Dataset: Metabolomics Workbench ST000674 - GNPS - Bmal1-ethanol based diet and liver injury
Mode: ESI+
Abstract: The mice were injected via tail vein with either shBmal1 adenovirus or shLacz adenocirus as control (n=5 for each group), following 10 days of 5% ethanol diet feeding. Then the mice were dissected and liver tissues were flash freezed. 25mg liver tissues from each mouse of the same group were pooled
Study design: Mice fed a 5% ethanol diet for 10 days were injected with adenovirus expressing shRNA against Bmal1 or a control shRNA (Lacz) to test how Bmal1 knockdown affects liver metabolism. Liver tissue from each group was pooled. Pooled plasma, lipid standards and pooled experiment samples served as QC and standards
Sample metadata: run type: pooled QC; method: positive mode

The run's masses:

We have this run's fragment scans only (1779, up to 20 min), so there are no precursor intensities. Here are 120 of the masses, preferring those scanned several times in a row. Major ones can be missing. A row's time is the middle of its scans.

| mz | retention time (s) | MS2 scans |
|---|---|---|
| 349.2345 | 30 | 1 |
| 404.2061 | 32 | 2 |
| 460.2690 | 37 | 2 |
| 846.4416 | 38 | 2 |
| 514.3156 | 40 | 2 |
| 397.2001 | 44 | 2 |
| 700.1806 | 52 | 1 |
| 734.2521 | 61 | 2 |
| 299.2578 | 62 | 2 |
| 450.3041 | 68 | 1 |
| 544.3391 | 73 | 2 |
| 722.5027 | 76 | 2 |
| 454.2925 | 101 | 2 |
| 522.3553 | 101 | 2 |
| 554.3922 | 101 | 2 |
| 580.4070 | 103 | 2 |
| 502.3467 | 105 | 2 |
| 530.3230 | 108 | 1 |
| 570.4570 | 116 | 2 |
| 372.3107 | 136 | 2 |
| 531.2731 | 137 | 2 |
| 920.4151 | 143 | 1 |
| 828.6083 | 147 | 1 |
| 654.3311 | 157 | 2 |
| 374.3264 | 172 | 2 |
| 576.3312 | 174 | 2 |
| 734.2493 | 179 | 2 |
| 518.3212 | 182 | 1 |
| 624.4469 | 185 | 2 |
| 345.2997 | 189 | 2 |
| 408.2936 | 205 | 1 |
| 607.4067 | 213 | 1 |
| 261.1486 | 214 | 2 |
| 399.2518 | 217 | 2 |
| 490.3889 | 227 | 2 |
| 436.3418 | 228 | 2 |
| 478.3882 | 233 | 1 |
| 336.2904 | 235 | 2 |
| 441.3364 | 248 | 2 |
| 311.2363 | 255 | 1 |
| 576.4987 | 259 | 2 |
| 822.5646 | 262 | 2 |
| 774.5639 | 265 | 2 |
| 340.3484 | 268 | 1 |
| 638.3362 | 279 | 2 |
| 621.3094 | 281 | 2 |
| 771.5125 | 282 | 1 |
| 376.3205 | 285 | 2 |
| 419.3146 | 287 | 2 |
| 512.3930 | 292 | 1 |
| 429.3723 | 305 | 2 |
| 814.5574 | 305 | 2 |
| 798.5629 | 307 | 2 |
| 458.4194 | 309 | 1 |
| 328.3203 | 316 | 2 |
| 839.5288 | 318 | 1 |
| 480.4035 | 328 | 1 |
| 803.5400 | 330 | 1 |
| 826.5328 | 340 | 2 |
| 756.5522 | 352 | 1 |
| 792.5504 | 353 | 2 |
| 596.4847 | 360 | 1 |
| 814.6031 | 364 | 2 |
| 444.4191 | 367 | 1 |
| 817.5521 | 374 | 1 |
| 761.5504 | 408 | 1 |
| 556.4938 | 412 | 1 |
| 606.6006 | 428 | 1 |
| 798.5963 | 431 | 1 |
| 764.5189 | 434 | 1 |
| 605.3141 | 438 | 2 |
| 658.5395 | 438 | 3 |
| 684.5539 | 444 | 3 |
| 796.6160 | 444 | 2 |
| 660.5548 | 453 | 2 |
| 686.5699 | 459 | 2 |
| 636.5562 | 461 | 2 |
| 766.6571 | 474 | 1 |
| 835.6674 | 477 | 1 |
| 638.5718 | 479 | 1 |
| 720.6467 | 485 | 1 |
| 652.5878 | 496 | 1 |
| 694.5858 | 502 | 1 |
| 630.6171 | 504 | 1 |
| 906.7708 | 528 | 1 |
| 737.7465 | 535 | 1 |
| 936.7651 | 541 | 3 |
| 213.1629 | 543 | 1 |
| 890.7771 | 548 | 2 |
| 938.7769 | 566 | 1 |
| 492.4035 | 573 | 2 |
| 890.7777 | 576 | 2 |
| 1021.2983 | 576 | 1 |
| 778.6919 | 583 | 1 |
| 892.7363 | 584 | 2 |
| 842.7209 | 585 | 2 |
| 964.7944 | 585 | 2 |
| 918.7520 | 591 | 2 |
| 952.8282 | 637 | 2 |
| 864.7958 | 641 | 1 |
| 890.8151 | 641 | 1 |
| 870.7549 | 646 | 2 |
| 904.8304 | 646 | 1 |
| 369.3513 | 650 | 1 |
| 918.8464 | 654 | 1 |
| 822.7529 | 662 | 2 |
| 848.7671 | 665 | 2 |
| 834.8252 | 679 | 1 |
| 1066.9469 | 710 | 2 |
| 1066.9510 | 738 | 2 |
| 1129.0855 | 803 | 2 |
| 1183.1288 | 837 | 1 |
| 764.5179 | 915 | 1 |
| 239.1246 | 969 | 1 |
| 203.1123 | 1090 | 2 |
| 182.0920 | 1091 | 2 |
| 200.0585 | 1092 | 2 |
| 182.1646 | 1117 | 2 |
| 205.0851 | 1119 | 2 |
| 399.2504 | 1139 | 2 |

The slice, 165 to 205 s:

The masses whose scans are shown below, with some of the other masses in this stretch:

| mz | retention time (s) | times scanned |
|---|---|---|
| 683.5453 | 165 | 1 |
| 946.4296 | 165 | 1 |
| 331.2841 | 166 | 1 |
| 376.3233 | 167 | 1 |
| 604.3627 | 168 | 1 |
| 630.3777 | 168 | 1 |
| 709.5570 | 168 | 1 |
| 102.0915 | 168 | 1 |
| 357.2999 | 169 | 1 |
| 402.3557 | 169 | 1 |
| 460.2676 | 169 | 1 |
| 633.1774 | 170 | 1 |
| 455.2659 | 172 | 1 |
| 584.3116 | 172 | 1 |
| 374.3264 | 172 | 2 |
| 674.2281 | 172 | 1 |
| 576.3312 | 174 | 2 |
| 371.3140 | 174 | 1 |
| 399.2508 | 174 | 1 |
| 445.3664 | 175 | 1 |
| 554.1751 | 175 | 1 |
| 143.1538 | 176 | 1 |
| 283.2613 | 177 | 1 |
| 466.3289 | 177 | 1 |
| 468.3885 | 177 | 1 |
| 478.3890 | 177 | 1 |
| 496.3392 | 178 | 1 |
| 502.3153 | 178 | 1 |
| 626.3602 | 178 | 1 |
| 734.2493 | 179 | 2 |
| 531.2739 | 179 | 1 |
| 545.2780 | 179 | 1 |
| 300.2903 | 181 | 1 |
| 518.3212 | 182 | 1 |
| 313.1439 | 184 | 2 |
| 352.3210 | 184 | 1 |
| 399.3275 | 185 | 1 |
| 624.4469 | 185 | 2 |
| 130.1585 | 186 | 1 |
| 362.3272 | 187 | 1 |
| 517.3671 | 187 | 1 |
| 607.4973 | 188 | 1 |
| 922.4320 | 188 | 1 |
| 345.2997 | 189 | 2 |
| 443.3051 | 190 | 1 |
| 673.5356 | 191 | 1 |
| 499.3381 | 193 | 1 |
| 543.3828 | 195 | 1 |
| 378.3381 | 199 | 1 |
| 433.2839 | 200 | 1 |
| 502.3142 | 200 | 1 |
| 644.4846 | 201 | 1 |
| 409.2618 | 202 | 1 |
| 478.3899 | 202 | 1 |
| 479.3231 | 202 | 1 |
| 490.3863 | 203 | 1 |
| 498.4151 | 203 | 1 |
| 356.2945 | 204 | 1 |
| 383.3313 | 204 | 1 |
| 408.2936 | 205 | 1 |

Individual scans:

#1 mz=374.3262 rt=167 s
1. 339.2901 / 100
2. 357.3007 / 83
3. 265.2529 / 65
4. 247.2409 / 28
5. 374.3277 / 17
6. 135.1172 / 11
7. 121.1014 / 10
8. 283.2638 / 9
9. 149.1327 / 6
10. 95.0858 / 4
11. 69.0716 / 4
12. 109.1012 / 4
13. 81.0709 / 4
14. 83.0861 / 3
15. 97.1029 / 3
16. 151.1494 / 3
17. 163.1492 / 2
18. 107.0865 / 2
[M+NH4]+ of MG 18:1, C21H40O4. (p = 0.91).
Peak assignments: 95.0858: C7H11+ | 121.1014: C9H13+ | 135.1172: C10H15+ | 149.1327: C11H17+ | 247.2409: C18H31+ | 265.2529: C18H33O+ | 283.2638: C18H35O2+ loss of C3H9NO2 | 339.2901: C21H39O3+ loss of H2O + NH3 | 357.3007: C21H41O4+ loss of NH3 | 374.3277: C21H44NO4+ (precursor)

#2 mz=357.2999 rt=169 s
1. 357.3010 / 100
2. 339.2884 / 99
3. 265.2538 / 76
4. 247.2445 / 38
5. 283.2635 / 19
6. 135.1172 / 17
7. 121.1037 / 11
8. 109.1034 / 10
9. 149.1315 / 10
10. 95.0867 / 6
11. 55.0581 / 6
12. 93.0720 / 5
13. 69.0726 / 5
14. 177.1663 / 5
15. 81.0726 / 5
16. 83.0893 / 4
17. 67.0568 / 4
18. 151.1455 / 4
Appears at about the same time as scan 1, and the two masses fit one molecule, C21H40O4, as [M+NH4]+ there and [M+H]+ here. So this ion is probably C21H41O4+.
Peak assignments: 95.0867: C7H11+ | 135.1172: C10H15+ | 265.2538: C18H33O+ loss of C3H8O3 | 283.2635: C18H35O2+ loss of C3H6O2 | 339.2884: C21H39O3+ loss of H2O | 357.3010: C21H41O4+ (precursor)

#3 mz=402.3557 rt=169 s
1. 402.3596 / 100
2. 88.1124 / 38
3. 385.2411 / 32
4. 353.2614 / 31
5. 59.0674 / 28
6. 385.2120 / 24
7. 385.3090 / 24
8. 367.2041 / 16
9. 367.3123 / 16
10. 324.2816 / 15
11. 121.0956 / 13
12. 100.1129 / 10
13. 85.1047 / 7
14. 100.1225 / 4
Ion formula probably C23H48NO4+. A better scan would help confirm this.

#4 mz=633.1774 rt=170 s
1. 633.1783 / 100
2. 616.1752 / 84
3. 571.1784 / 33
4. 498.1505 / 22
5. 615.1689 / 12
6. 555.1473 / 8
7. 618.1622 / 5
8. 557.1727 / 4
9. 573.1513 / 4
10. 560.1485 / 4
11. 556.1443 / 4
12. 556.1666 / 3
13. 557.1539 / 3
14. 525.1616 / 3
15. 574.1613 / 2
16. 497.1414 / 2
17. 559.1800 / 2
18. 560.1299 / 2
Mass differences fit H2O to 615.1689. Formula candidates: C37H30ClN2O6+, score 0.11.

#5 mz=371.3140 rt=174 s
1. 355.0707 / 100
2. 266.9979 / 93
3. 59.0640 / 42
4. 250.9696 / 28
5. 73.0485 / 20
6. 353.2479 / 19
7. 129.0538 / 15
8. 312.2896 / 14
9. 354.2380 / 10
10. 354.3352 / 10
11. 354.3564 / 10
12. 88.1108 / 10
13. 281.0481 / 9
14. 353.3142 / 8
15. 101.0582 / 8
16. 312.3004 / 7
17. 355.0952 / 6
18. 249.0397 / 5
Reads as siloxane background ion. (p = 0.95)

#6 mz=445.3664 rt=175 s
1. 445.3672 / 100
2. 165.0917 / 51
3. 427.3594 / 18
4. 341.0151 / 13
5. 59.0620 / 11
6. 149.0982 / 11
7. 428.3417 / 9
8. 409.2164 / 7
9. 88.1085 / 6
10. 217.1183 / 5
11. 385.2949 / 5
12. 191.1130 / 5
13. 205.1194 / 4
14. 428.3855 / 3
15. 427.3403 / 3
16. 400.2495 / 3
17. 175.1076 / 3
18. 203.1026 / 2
Ion formula probably C29H49O3+. (p = 0.79). Likely class: Prenol lipids.
Peak assignments: 165.0917: C10H13O2+ | 427.3594: C29H47O2+ loss of H2O | 445.3672: C29H49O3+ (precursor)
Candidates for C29H48O3 [M+H]+, with the chance of each: Cc1c(C)c2c(c(C)c1O)CC(=O)C(C)(CCCC(C)CCCC(C)CCCC(C)C)O2, p=13% | none of these, p=87%

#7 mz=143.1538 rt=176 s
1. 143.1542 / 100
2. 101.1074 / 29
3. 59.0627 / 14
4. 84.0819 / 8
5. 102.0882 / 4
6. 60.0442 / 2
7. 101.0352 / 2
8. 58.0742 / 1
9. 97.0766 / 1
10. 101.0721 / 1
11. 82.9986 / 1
C8H19N2+; most likely C8H18N2 as [M+H]+. No structure assigned. (p = 0.87). Likely class: Organonitrogen compounds.
Peak assignments: 84.0819: C5H10N+ loss of C3H9N | 101.1074: C5H13N2+ loss of C3H6 | 143.1542: C8H19N2+ (precursor)
Candidates for C8H18N2 [M+H]+, with the chance of each: N,N'-di(propan-2-yl)ethene-1,2-diamine, CC(C)NC=CNC(C)C, p=6% | N,N'-di(propan-2-yl)ethanimidamide, CC(=NC(C)C)NC(C)C, p=6% | none of these, p=88%

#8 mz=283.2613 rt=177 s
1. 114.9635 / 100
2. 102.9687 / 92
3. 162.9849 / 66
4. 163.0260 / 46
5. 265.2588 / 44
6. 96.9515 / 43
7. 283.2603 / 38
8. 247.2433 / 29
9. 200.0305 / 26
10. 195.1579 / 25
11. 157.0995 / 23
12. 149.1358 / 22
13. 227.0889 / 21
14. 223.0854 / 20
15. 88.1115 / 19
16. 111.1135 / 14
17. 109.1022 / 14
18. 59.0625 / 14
Ion formula probably C18H35O2+. A better scan would help confirm this.

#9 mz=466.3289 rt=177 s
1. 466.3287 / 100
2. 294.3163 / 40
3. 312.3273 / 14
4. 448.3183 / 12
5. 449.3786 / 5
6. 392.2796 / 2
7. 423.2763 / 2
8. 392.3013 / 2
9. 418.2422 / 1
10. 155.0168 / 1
C23H49NO6P+; most likely C23H48NO6P as [M+H]+. No structure assigned. (p = 0.95). Likely class: Glycerophospholipids.
Peak assignments: 294.3163: C20H40N+ | 312.3273: C20H42NO+ | 448.3183: C23H47NO5P+ loss of H2O | 466.3287: C23H49NO6P+ (precursor)

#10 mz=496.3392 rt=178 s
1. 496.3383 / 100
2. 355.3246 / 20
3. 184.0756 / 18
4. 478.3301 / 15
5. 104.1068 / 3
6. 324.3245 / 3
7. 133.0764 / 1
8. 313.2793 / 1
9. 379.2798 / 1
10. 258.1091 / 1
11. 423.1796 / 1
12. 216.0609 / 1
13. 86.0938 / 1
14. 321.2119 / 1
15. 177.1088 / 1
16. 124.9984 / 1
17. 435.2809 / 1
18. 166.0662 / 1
Ion formula C24H51NO7P+; adduct and structure open. (p = 0.96). Likely class: Glycerophospholipids. A better scan would help confirm this.
Peak assignments: 104.1068: C5H14NO+ | 184.0756: C12H10NO+ | 258.1091: C8H21NO6P+ | 478.3301: C24H49NO6P+ loss of H2O | 496.3383: C24H51NO7P+ (precursor)

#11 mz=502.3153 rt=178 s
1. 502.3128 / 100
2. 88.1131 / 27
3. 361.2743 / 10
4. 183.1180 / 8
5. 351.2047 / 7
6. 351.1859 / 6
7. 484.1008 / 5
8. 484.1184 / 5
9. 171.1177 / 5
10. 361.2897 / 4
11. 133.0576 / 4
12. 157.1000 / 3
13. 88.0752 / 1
Small ions: 171.1177 C13H15+, 88.1131 C5H14N+, 88.0752 C4H10NO+.

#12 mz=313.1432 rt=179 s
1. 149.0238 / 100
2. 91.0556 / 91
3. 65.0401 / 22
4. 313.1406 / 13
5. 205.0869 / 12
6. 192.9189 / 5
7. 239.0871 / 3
Ion formula C19H21O4+; adduct and structure open. A better scan would help confirm this.

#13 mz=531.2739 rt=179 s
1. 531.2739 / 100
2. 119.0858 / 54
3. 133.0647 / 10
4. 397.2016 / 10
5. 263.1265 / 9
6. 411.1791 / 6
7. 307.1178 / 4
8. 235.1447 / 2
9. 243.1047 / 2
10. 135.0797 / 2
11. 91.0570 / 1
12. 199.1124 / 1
Small ions: 119.0858 C9H11+. Formula candidates: C28H44NaO6S+, score 0.16.

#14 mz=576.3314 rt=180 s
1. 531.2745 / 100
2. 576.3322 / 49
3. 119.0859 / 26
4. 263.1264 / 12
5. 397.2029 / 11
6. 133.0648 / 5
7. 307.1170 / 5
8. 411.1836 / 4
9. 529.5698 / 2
Mass differences fit C2H7N to 531.2745. Small ions: 119.0859 C9H11+.

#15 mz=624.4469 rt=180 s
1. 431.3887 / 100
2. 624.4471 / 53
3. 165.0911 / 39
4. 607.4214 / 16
C35H62NO8+; most likely C35H58O8 as [M+NH4]+. No structure assigned. (p = 1.00). Likely class: Prenol lipids.
Peak assignments: 165.0911: C10H13O2+ | 431.3887: C29H51O2+ | 607.4214: C35H59O8+ loss of NH3 | 624.4471: C35H62NO8+ (precursor)
Candidates for C35H58O8 [M+NH4]+, with the chance of each: Cc1c(C)c2c(c(C)c1OC1OC(C(=O)O)C(O)C(O)C1O)CCC(C)(CCCC(C)CCCC(C)CCCC(C)C)O2 (in silico), p=23% | none of these, p=77%

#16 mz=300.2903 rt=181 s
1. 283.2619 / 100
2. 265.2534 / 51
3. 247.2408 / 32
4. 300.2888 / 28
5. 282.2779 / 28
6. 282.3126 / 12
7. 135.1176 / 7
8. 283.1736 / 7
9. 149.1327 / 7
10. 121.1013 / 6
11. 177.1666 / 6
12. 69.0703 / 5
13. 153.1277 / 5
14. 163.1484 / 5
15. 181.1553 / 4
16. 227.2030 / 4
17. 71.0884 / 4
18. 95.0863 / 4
Ion formula C18H38NO2+; adduct and structure open. (p = 1.00).
Peak assignments: 69.0703: C5H9+ | 95.0863: C7H11+ | 121.1013: C9H13+ | 135.1176: C10H15+ | 149.1327: C11H17+ | 153.1277: C10H17O+ | 163.1484: C12H19+ | 265.2534: C18H33O+ loss of H2O + NH3 | 282.2779: C18H36NO+ loss of H2O | 283.2619: C18H35O2+ loss of NH3 | 300.2888: C18H38NO2+ (precursor)

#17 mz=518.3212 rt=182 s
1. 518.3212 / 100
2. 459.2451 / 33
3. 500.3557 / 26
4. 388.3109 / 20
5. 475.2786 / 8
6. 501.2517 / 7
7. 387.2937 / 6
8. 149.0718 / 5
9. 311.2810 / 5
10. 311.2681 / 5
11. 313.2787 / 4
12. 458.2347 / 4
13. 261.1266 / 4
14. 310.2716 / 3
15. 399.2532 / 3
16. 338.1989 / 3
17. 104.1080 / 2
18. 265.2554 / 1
Ion formula probably C24H50NNaO7P+.

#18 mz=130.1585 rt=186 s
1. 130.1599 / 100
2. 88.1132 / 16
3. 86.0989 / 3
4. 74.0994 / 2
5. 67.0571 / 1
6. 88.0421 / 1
Small ions: 88.1132 C5H14N+. Formula candidates: C8H20N+, score 0.34.

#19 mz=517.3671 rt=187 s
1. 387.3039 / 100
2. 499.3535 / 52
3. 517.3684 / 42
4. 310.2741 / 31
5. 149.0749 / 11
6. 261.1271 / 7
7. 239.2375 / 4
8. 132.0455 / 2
C27H53N2O5S+; most likely C27H52N2O5S as [M+H]+. No structure assigned. (p = 0.95). Likely class: Fatty Acyls.
Peak assignments: 149.0749: C5H13N2OS+ | 310.2741: C19H36NO2+ | 517.3684: C27H53N2O5S+ (precursor)
Candidates for C27H52N2O5S [M+H]+, with the chance of each: CCCCCCCCCCCCCCCC(=O)SCCNC(=O)CCNC(=O)C(O)C(C)(C)CO (in silico), p=17% | none of these, p=83%

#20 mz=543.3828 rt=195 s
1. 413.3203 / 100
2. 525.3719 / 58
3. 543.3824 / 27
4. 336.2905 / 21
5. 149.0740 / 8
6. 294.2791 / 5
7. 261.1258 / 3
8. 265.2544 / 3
C29H55N2O5S+; most likely C29H54N2O5S as [M+H]+. No structure assigned. (p = 0.95). Likely class: Fatty Acyls.
Peak assignments: 149.0740: C5H13N2OS+ | 294.2791: C19H36NO+ | 336.2905: C21H38NO2+ | 413.3203: C23H45N2O2S+ | 525.3719: C29H53N2O4S+ loss of H2O | 543.3824: C29H55N2O5S+ (precursor)
Candidates for C29H54N2O5S [M+H]+, with the chance of each: CCCCCCCCC=CCCCCCCCC(=O)SCCNC(=O)CCNC(=O)C(O)C(C)(C)CO (in silico), p=17% | none of these, p=83%

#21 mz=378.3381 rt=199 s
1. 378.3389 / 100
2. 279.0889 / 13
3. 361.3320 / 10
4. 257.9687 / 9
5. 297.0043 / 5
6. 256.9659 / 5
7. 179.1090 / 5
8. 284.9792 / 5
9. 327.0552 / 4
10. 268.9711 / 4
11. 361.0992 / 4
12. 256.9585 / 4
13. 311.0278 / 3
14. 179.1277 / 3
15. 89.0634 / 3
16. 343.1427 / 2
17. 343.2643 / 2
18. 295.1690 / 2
Ion formula probably C24H44NO2+. A better scan would help confirm this.

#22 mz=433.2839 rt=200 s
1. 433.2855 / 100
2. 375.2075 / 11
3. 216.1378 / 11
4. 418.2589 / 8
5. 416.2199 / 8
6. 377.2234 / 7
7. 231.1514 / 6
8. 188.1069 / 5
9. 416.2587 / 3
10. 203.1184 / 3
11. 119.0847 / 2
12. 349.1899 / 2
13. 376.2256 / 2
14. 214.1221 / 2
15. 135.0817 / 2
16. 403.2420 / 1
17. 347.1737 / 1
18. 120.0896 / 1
[M+H]+ of C28H36N2O2; best candidate, uncertain: CCOc1ccc2c(c1)C(C)=CC(C)(C)N2c1cc(OCC)cc2c1NC(C)(C)C=C2C. (p = 0.68).
Peak assignments: 135.0817: C9H11O+ | 188.1069: C12H14NO+ | 203.1184: C12H15N2O+ | 214.1221: C14H16NO+ | 216.1378: C14H18NO+ | 349.1899: C22H25N2O2+ loss of C6H12 | 375.2075: C24H27N2O2+ loss of C4H10 | 376.2256: C25H30NO2+ loss of C3H7N | 377.2234: C24H29N2O2+ loss of C4H8 | 416.2587: C28H34NO2+ loss of NH3 | 433.2855: C28H37N2O2+ (precursor)
Candidates for C28H36N2O2 [M+H]+, with the chance of each: CCOc1ccc2c(c1)C(C)=CC(C)(C)N2c1cc(OCC)cc2c1NC(C)(C)C=C2C, p=68% | none of these, p=32%

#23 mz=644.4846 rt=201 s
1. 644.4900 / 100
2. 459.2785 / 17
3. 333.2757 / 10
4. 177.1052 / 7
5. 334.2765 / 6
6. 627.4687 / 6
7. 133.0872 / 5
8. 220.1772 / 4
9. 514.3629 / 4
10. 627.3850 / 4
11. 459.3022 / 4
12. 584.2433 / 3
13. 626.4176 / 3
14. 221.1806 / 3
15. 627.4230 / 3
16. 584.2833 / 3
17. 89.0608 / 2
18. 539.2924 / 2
Small ions: 133.0872 C6H13O3+, 89.0608 C4H9O2+. Often a marker: 133.0872 (polyethylene glycol unit); isomers are possible.

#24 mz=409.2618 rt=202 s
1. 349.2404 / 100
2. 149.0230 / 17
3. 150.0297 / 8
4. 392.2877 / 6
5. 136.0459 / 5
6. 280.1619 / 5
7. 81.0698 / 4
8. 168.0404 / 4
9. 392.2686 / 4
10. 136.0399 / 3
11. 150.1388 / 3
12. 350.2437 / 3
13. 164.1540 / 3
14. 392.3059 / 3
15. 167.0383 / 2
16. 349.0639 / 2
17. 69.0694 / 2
Mass differences fit C2H4O2 to 349.2404. Small ions: 150.0297 C6H4N3O2+.

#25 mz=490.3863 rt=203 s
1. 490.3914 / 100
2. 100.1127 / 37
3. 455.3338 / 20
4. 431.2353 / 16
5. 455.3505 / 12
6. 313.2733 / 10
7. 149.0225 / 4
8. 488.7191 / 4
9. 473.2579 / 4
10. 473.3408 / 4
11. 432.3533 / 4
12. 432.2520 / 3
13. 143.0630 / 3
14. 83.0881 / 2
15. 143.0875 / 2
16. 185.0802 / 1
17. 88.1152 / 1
C30H52NO4+; most likely C30H51NO4 as [M+H]+. No structure assigned. A better scan would help confirm this. (p = 0.76).
Peak assignments: 100.1127: C6H14N+ | 149.0225: C8H5O3+ | 313.2733: C19H37O3+ | 455.3505: C30H47O3+ loss of H2O + NH3 | 490.3914: C30H52NO4+ (precursor)

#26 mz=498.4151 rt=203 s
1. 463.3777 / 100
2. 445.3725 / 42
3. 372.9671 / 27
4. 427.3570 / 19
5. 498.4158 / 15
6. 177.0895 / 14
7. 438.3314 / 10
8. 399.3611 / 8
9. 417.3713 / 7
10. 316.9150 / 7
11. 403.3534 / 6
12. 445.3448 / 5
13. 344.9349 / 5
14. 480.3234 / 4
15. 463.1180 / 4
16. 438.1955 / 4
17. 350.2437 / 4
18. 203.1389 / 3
Mass differences fit H2O + NH3 to 463.3777.

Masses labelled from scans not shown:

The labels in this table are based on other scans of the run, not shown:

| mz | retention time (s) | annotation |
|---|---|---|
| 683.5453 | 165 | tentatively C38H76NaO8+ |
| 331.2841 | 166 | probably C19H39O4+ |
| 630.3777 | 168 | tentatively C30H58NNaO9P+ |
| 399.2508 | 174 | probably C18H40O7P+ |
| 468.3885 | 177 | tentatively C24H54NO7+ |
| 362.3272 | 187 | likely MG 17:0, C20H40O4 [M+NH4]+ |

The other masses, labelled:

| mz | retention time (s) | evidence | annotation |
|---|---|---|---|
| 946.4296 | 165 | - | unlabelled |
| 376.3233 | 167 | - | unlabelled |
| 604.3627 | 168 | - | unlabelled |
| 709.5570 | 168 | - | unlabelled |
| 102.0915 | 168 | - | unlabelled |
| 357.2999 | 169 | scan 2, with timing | probably [M+H]+ of the molecule that gives 374.3264 (MG 18:1) |
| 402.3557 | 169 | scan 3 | tentatively C23H48NO4+ |
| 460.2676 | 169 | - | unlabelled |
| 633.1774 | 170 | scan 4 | unlabelled |
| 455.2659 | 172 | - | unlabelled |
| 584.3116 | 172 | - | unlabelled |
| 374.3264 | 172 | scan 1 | MG 18:1, C21H40O4 [M+NH4]+ |
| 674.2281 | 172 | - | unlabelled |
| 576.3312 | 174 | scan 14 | unlabelled |
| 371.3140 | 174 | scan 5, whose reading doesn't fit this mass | unlabelled |
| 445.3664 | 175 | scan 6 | tentatively C29H49O3+ |
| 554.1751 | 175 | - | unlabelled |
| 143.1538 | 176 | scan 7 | probably C8H18N2 [M+H]+ |
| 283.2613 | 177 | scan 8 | tentatively C18H35O2+ |
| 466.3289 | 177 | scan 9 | probably C23H48NO6P [M+H]+ |
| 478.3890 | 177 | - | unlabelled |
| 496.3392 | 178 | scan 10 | probably C24H51NO7P+ |
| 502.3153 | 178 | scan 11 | unlabelled |
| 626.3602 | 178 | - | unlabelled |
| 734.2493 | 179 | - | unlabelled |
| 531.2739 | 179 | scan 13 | unlabelled |
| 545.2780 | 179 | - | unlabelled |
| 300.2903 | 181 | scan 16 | C18H38NO2+ |
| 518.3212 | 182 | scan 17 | tentatively C24H50NNaO7P+ |
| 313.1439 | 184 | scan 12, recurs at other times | probably C19H21O4+ (perhaps background, or a peak's tail) |
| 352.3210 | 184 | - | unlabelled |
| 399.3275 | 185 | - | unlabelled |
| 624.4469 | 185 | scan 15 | probably C35H58O8 [M+NH4]+ |
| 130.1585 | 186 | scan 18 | unlabelled |
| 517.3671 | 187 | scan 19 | probably C27H52N2O5S [M+H]+ |
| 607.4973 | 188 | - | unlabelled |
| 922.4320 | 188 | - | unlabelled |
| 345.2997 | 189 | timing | probably [M+H]+ of the molecule that gives 362.3272 (likely MG 17:0) |
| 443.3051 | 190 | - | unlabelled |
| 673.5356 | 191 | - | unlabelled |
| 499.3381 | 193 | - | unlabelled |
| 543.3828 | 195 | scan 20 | probably C29H54N2O5S [M+H]+ |
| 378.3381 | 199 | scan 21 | tentatively C24H44NO2+ |
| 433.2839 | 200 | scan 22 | tentatively CCOc1ccc2c(c1)C(C)=CC(C)(C)N2c1cc(OCC)cc2c1NC(C)(C)C=C2C, C28H36N2O2 [M+H]+, usually a lab contaminant |
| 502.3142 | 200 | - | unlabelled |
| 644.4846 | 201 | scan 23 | unlabelled |
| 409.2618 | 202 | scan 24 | unlabelled |
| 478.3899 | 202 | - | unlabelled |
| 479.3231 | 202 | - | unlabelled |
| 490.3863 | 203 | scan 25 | probably C30H51NO4 [M+H]+ |
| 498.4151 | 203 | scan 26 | unlabelled |
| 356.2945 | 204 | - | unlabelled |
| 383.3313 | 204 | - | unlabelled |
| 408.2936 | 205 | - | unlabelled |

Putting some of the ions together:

- At 172 s, 2 masses probably come from one molecule, MG 18:1 (C21H40O4): 374.3264 [M+NH4]+ and 357.2999 [M+H]+.
- At 187 s, 2 masses probably come from one molecule, likely MG 17:0 (C20H40O4): 362.3272 [M+NH4]+ and 345.2997 [M+H]+.